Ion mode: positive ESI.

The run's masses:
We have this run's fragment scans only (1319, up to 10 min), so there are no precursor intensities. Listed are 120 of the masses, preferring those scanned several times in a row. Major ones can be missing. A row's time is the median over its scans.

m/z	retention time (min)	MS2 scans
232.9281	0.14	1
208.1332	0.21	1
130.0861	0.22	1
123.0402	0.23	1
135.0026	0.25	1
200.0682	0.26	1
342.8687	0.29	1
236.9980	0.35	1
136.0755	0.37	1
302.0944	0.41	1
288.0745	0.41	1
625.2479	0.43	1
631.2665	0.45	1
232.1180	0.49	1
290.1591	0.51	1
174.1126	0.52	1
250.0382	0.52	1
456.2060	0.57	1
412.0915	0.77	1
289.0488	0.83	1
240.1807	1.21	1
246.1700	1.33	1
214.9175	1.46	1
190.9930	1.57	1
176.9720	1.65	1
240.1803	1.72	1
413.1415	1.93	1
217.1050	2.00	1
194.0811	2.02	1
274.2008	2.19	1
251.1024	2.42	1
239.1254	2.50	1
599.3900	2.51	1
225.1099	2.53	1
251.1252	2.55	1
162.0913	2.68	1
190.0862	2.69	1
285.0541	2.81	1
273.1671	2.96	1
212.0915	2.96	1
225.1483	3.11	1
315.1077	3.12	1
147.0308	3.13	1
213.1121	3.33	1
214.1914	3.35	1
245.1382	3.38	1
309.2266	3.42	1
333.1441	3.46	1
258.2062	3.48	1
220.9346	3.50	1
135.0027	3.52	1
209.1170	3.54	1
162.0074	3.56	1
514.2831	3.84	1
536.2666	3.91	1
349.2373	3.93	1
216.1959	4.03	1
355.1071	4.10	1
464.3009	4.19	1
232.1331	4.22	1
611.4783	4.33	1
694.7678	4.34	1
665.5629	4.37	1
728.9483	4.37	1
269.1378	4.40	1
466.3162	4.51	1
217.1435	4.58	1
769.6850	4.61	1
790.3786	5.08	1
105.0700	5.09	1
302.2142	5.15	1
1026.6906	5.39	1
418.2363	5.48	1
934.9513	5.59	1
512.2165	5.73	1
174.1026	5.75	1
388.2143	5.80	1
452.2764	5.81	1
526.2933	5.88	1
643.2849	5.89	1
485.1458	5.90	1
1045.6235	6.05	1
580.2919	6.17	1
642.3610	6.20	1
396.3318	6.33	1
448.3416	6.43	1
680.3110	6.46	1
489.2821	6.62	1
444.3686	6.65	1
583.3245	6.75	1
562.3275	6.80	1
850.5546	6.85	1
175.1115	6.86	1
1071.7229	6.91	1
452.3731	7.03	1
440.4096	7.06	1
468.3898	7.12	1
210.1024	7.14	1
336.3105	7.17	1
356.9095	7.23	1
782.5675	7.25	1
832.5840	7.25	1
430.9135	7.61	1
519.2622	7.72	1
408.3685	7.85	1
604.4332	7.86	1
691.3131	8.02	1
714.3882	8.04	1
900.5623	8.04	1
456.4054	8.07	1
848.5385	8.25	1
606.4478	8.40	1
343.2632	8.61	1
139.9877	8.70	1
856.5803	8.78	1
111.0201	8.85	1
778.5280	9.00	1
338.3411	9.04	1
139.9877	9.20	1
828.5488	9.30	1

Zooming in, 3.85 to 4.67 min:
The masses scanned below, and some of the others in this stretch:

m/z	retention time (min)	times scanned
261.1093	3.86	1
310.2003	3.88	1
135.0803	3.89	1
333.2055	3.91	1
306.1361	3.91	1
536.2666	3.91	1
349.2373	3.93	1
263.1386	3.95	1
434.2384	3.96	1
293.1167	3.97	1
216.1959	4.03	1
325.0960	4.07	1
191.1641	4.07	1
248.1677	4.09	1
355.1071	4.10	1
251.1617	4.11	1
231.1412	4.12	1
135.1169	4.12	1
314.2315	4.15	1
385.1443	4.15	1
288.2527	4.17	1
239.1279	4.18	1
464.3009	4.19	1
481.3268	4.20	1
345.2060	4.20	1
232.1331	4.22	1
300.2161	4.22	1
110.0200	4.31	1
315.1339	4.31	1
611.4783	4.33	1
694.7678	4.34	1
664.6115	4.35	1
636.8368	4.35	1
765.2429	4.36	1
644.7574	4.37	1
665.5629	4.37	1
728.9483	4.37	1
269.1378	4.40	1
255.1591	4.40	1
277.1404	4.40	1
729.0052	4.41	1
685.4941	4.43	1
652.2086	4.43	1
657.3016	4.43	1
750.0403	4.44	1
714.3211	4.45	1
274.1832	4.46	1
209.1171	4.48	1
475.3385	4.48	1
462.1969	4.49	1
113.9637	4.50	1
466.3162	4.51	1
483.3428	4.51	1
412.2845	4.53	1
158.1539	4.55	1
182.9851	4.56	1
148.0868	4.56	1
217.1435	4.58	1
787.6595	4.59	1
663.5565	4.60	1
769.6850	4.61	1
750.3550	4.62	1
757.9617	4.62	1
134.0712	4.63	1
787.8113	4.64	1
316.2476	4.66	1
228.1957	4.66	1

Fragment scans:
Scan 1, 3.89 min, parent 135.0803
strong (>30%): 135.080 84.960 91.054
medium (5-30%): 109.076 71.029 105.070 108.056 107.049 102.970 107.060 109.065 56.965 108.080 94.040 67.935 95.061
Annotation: Tentative composition C9H11O+. May be an in-source fragment.

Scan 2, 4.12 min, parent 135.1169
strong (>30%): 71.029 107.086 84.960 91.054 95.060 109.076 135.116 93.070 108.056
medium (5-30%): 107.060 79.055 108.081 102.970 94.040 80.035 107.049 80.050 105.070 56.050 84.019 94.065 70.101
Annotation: Tentative composition C10H15+.

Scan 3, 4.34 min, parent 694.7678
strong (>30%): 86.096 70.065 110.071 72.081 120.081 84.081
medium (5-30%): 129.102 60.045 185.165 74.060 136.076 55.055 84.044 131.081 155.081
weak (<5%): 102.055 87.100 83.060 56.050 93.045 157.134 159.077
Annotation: Low-mass fragments fit 155.081 C7H11N2O2+, 136.076 C8H10NO+, 131.081 C5H11N2O2+, 129.102 C6H13N2O+, 120.081 C8H10N+, 110.071 C5H8N3+, 86.096 C5H12N+, 84.081 C5H10N+, 84.044 C4H6NO+, 74.060 C3H8NO+, 72.081 C4H10N+, 70.065 C4H8N+, 60.045 C2H6NO+, 55.055 C4H7+. Often a marker: 120.081 (phenylalanine immonium), 110.071 (histidine immonium), 86.096 (leucine or isoleucine immonium); isomers are possible.

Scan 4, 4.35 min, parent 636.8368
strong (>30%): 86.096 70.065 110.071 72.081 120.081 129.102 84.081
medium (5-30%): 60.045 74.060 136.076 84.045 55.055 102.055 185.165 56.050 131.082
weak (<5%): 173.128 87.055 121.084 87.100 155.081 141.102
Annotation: Low-mass fragments fit 136.076 C8H10NO+, 131.082 C5H11N2O2+, 129.102 C6H13N2O+, 120.081 C8H10N+, 110.071 C5H8N3+, 102.055 C4H8NO2+, 86.096 C5H12N+, 84.081 C5H10N+, 84.045 C4H6NO+, 74.060 C3H8NO+, 72.081 C4H10N+, 70.065 C4H8N+, 60.045 C2H6NO+, 56.050 C3H6N+, 55.055 C4H7+. Often a marker: 120.081 (phenylalanine immonium), 110.071 (histidine immonium), 86.096 (leucine or isoleucine immonium); isomers are possible.

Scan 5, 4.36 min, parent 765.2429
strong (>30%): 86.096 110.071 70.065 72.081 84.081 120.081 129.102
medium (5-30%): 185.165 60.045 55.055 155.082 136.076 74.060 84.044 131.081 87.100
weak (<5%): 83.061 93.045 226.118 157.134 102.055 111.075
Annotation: Low-mass fragments fit 155.082 C7H11N2O2+, 136.076 C8H10NO+, 131.081 C5H11N2O2+, 129.102 C6H13N2O+, 120.081 C8H10N+, 110.071 C5H8N3+, 86.096 C5H12N+, 84.081 C5H10N+, 84.044 C4H6NO+, 74.060 C3H8NO+, 72.081 C4H10N+, 70.065 C4H8N+, 60.045 C2H6NO+, 55.055 C4H7+. Often a marker: 120.081 (phenylalanine immonium), 110.071 (histidine immonium), 86.096 (leucine or isoleucine immonium); isomers are possible.

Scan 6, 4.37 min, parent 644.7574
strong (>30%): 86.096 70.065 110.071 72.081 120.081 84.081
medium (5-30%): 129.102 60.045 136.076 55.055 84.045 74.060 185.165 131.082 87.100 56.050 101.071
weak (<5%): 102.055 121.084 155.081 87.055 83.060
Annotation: Low-mass fragments fit 136.076 C8H10NO+, 131.082 C5H11N2O2+, 129.102 C6H13N2O+, 120.081 C8H10N+, 110.071 C5H8N3+, 101.071 C4H9N2O+, 86.096 C5H12N+, 84.081 C5H10N+, 84.045 C4H6NO+, 74.060 C3H8NO+, 72.081 C4H10N+, 70.065 C4H8N+, 60.045 C2H6NO+, 56.050 C3H6N+, 55.055 C4H7+. Often a marker: 120.081 (phenylalanine immonium), 110.071 (histidine immonium), 86.096 (leucine or isoleucine immonium); isomers are possible.

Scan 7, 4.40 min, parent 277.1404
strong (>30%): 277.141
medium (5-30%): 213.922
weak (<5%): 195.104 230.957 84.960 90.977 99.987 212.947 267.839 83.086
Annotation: Ion formula C14H22NaO4+; adduct and structure open. Another ion of the same compound would help confirm this.

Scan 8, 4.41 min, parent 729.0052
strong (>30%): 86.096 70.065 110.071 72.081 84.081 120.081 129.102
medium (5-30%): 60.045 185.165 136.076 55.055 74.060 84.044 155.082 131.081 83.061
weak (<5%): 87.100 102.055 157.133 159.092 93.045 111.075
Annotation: Low-mass fragments fit 155.082 C7H11N2O2+, 136.076 C8H10NO+, 131.081 C5H11N2O2+, 129.102 C6H13N2O+, 120.081 C8H10N+, 110.071 C5H8N3+, 86.096 C5H12N+, 84.081 C5H10N+, 84.044 C4H6NO+, 83.061 C4H7N2+, 74.060 C3H8NO+, 72.081 C4H10N+, 70.065 C4H8N+, 60.045 C2H6NO+, 55.055 C4H7+. Often a marker: 120.081 (phenylalanine immonium), 110.071 (histidine immonium), 86.096 (leucine or isoleucine immonium); isomers are possible.

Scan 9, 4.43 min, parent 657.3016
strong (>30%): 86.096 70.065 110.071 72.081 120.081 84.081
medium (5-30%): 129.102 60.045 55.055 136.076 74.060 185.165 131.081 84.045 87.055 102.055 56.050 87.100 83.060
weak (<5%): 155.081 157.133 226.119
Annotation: Low-mass fragments fit 136.076 C8H10NO+, 131.081 C5H11N2O2+, 129.102 C6H13N2O+, 120.081 C8H10N+, 110.071 C5H8N3+, 102.055 C4H8NO2+, 87.055 C3H7N2O+, 86.096 C5H12N+, 84.081 C5H10N+, 84.045 C4H6NO+, 83.060 C4H7N2+, 74.060 C3H8NO+, 72.081 C4H10N+, 70.065 C4H8N+, 60.045 C2H6NO+, 56.050 C3H6N+, 55.055 C4H7+. Often a marker: 120.081 (phenylalanine immonium), 110.071 (histidine immonium), 86.096 (leucine or isoleucine immonium); isomers are possible.

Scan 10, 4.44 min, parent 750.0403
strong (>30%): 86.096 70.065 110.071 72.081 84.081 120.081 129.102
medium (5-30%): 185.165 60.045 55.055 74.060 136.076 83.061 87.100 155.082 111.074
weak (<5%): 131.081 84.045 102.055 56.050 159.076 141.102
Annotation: Low-mass fragments fit 155.082 C7H11N2O2+, 136.076 C8H10NO+, 129.102 C6H13N2O+, 120.081 C8H10N+, 110.071 C5H8N3+, 86.096 C5H12N+, 84.081 C5H10N+, 83.061 C4H7N2+, 74.060 C3H8NO+, 72.081 C4H10N+, 70.065 C4H8N+, 60.045 C2H6NO+, 55.055 C4H7+. Often a marker: 120.081 (phenylalanine immonium), 110.071 (histidine immonium), 86.096 (leucine or isoleucine immonium); isomers are possible.

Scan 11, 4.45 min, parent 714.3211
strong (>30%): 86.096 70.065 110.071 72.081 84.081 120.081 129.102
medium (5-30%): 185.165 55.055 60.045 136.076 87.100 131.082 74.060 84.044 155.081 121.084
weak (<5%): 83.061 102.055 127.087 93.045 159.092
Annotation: Low-mass fragments fit 155.081 C7H11N2O2+, 136.076 C8H10NO+, 131.082 C5H11N2O2+, 129.102 C6H13N2O+, 120.081 C8H10N+, 110.071 C5H8N3+, 86.096 C5H12N+, 84.081 C5H10N+, 84.044 C4H6NO+, 74.060 C3H8NO+, 72.081 C4H10N+, 70.065 C4H8N+, 60.045 C2H6NO+, 55.055 C4H7+. Often a marker: 120.081 (phenylalanine immonium), 110.071 (histidine immonium), 86.096 (leucine or isoleucine immonium); isomers are possible.

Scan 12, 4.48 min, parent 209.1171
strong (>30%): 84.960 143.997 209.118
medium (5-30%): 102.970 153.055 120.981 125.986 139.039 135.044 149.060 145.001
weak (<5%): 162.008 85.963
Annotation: Tentative composition C12H17O3+. Another ion of the same compound would help confirm this. Much of the strong signal is not assigned to this ion.

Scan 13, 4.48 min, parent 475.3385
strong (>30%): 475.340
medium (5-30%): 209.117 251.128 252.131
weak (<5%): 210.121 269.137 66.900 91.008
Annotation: Ion C27H48NaO5+, likely [M+Na]+ of C27H48O5; structure open. Confidence 0.85. Likely class: Steroids and steroid derivatives. Another ion of the same compound would help confirm this.
Peaks: 475.340 = C27H48NaO5+ (precursor); 269.137 = C14H21O5+; 251.128 = C14H19O4+; 209.117 = C12H17O3+

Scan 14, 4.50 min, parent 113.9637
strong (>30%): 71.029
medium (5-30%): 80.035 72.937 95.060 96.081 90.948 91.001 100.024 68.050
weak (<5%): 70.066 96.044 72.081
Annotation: Reads as iron adduct ion (FeC2H4NO+). A better scan would help confirm this. Confidence 0.95.

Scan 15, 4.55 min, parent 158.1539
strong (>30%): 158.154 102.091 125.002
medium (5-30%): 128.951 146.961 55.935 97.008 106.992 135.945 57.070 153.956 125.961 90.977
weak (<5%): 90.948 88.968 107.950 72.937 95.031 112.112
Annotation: Ion C9H20NO+, likely [M+H]+ of C9H19NO; structure open.

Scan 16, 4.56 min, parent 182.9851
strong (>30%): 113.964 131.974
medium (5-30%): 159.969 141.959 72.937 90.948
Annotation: Likely inorganic or metal-containing ion. Confidence 0.80.

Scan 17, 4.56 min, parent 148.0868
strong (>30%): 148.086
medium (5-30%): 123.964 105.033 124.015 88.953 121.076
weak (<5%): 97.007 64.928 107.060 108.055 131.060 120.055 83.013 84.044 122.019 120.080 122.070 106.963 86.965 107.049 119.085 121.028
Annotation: Ion formula C8H10N3+; adduct and structure open. Another ion of the same compound would help confirm this.

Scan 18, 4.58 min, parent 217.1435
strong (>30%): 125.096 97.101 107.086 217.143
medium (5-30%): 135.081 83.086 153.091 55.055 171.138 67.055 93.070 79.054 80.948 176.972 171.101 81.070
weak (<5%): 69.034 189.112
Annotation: [M+H]+ of C11H20O4; best candidate, uncertain: azelaic acid monoethyl ester, CCOC(=O)CCCCCCCC(=O)O. Confidence 0.54.
Peaks: 217.143 = C11H21O4+ (precursor); 171.138 = C10H19O2+; 171.101 = C9H15O3+; 153.091 = C9H13O2+; 135.081 = C9H11O+; 125.096 = C8H13O+; 107.086 = C8H11+; 97.101 = C7H13+; 93.070 = C7H9+; 83.086 = C6H11+; 81.070 = C6H9+; 79.054 = C6H7+; 69.034 = C4H5O+; 67.055 = C5H7+; 55.055 = C4H7+
Ranked candidates for C11H20O4 [M+H]+: azelaic acid monoethyl ester, CCOC(=O)CCCCCCCC(=O)O (0.54); Undecanedioic acid, O=C(O)CCCCCCCCCC(=O)O (0.03); not listed (0.43)

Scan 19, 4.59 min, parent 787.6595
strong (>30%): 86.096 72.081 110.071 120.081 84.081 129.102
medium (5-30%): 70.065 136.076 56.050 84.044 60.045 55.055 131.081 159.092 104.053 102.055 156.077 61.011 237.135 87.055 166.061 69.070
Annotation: Low-mass fragments fit 159.092 C10H11N2+, 156.077 C6H10N3O2+, 136.076 C8H10NO+, 131.081 C5H11N2O2+, 129.102 C6H13N2O+, 120.081 C8H10N+, 110.071 C5H8N3+, 102.055 C4H8NO2+, 87.055 C3H7N2O+, 86.096 C5H12N+, 84.081 C5H10N+, 84.044 C4H6NO+, 72.081 C4H10N+, 70.065 C4H8N+, 69.070 C5H9+, 60.045 C2H6NO+, 56.050 C3H6N+, 55.055 C4H7+. Often a marker: 136.076 (tyrosine immonium), 120.081 (phenylalanine immonium), 110.071 (histidine immonium); isomers are possible.

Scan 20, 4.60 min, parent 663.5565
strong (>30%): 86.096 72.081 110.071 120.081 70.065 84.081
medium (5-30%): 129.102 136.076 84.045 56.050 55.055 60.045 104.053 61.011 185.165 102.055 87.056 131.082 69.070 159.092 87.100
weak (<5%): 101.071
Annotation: Low-mass fragments fit 159.092 C10H11N2+, 136.076 C8H10NO+, 131.082 C5H11N2O2+, 129.102 C6H13N2O+, 120.081 C8H10N+, 110.071 C5H8N3+, 102.055 C4H8NO2+, 87.056 C3H7N2O+, 86.096 C5H12N+, 84.081 C5H10N+, 84.045 C4H6NO+, 72.081 C4H10N+, 70.065 C4H8N+, 69.070 C5H9+, 60.045 C2H6NO+, 56.050 C3H6N+, 55.055 C4H7+. Often a marker: 136.076 (tyrosine immonium), 120.081 (phenylalanine immonium), 110.071 (histidine immonium); isomers are possible.

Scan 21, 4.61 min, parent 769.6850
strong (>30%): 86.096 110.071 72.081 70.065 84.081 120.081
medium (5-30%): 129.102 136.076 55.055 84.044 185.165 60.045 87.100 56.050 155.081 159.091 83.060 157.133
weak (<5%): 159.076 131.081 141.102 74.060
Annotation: Low-mass fragments fit 159.091 C10H11N2+, 155.081 C7H11N2O2+, 136.076 C8H10NO+, 129.102 C6H13N2O+, 120.081 C8H10N+, 110.071 C5H8N3+, 86.096 C5H12N+, 84.081 C5H10N+, 84.044 C4H6NO+, 83.060 C4H7N2+, 72.081 C4H10N+, 70.065 C4H8N+, 60.045 C2H6NO+, 56.050 C3H6N+, 55.055 C4H7+. Often a marker: 120.081 (phenylalanine immonium), 110.071 (histidine immonium), 86.096 (leucine or isoleucine immonium); isomers are possible.

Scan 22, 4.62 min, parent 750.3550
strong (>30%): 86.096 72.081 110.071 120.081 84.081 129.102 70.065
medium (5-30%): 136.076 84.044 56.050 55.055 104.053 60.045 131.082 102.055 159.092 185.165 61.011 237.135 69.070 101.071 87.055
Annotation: Low-mass fragments fit 159.092 C10H11N2+, 136.076 C8H10NO+, 131.082 C5H11N2O2+, 129.102 C6H13N2O+, 120.081 C8H10N+, 110.071 C5H8N3+, 102.055 C4H8NO2+, 101.071 C4H9N2O+, 87.055 C3H7N2O+, 86.096 C5H12N+, 84.081 C5H10N+, 84.044 C4H6NO+, 72.081 C4H10N+, 70.065 C4H8N+, 69.070 C5H9+, 60.045 C2H6NO+, 56.050 C3H6N+, 55.055 C4H7+. Often a marker: 136.076 (tyrosine immonium), 120.081 (phenylalanine immonium), 110.071 (histidine immonium); isomers are possible.

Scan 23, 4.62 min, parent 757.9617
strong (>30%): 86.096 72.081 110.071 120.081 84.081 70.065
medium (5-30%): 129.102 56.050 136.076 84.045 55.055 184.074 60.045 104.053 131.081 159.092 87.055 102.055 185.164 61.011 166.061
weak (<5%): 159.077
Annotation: Low-mass fragments fit 159.092 C10H11N2+, 136.076 C8H10NO+, 131.081 C5H11N2O2+, 129.102 C6H13N2O+, 120.081 C8H10N+, 110.071 C5H8N3+, 102.055 C4H8NO2+, 87.055 C3H7N2O+, 86.096 C5H12N+, 84.081 C5H10N+, 84.045 C4H6NO+, 72.081 C4H10N+, 70.065 C4H8N+, 60.045 C2H6NO+, 56.050 C3H6N+, 55.055 C4H7+. Often a marker: 136.076 (tyrosine immonium), 120.081 (phenylalanine immonium), 110.071 (histidine immonium); isomers are possible.

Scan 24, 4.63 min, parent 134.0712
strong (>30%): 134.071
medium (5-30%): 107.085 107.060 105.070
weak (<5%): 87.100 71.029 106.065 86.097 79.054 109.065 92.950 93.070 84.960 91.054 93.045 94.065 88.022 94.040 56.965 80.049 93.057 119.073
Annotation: Tentative composition C7H8N3+.

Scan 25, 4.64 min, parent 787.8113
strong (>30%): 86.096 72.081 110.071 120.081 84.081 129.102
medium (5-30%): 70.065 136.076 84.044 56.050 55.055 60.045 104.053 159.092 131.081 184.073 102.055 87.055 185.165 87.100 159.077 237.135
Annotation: Low-mass fragments fit 159.092 C10H11N2+, 159.077 C6H11N2O3+, 136.076 C8H10NO+, 131.081 C5H11N2O2+, 129.102 C6H13N2O+, 120.081 C8H10N+, 110.071 C5H8N3+, 102.055 C4H8NO2+, 87.055 C3H7N2O+, 86.096 C5H12N+, 84.081 C5H10N+, 84.044 C4H6NO+, 72.081 C4H10N+, 70.065 C4H8N+, 60.045 C2H6NO+, 56.050 C3H6N+, 55.055 C4H7+. Often a marker: 136.076 (tyrosine immonium), 120.081 (phenylalanine immonium), 110.071 (histidine immonium); isomers are possible.

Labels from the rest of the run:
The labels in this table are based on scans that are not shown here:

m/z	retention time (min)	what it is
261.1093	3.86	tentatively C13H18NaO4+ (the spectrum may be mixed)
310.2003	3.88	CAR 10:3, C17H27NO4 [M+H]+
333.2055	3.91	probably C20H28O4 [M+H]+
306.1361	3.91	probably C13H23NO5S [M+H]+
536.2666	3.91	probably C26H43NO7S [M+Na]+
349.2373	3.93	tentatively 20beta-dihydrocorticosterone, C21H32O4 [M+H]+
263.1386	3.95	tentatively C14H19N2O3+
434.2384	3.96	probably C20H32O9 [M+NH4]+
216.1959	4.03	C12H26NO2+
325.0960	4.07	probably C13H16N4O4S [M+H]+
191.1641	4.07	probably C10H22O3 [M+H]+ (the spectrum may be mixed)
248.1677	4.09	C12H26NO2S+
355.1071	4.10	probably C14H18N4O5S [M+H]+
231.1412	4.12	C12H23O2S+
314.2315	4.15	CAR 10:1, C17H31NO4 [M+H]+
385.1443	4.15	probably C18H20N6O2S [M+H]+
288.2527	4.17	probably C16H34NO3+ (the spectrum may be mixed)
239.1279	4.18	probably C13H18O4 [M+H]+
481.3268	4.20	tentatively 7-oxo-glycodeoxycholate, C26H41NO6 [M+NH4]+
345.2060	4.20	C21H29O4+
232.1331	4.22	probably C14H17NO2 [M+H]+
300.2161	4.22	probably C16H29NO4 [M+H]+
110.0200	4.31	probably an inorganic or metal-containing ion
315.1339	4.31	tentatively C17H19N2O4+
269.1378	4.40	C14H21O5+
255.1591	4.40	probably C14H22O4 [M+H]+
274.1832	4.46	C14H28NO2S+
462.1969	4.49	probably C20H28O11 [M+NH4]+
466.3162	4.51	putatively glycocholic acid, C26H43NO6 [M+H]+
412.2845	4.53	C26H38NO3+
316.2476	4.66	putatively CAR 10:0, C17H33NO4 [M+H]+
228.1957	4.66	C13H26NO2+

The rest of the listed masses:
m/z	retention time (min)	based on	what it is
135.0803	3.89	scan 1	tentatively C9H11O+
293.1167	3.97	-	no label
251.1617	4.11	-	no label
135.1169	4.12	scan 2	tentatively C10H15+
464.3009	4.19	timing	probably [M+H]+ of the molecule that gives 481.3268 (tentatively 7-oxo-glycodeoxycholate)
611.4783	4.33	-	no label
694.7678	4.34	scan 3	no label
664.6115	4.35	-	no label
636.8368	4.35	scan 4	no label
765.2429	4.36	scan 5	no label
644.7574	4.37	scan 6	no label
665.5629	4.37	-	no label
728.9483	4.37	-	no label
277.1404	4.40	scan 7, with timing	probably [M+Na]+ of the molecule that gives 255.1591 (C14H22O4)
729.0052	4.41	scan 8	no label
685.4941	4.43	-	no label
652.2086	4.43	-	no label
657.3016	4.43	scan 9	no label
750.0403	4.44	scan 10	no label
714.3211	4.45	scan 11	no label
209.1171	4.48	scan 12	tentatively C12H17O3+ (the spectrum may be mixed)
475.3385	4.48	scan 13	probably C27H48O5 [M+Na]+
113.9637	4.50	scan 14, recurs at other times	probably an iron adduct ion (perhaps background, or a peak's tail)
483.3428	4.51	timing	probably [M+NH4]+ of the molecule that gives 466.3162 (putatively glycocholic acid)
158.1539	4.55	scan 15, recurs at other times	probably C9H19NO [M+H]+ (perhaps background, or a peak's tail)
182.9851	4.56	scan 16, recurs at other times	probably an inorganic or metal-containing ion (perhaps background, or a peak's tail)
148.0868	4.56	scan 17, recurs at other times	probably C8H10N3+ (perhaps background, or a peak's tail)
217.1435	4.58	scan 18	tentatively azelaic acid monoethyl ester, C11H20O4 [M+H]+
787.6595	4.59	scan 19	no label
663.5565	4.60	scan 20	no label
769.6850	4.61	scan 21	no label
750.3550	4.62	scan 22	no label
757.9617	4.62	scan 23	no label
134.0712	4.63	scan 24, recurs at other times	tentatively C7H8N3+ (perhaps background, or a peak's tail)
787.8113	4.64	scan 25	no label

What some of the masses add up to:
- At 4.20 min, 2 masses probably come from one molecule, tentatively 7-oxo-glycodeoxycholate (C26H41NO6): 481.3268 [M+NH4]+ and 464.3009 [M+H]+.
- At 4.40 min, 2 masses probably come from one molecule, C14H22O4: 255.1591 [M+H]+ and 277.1404 [M+Na]+.
- At 4.51 min, 2 masses probably come from one molecule, putatively glycocholic acid (C26H43NO6): 466.3162 [M+H]+ and 483.3428 [M+NH4]+.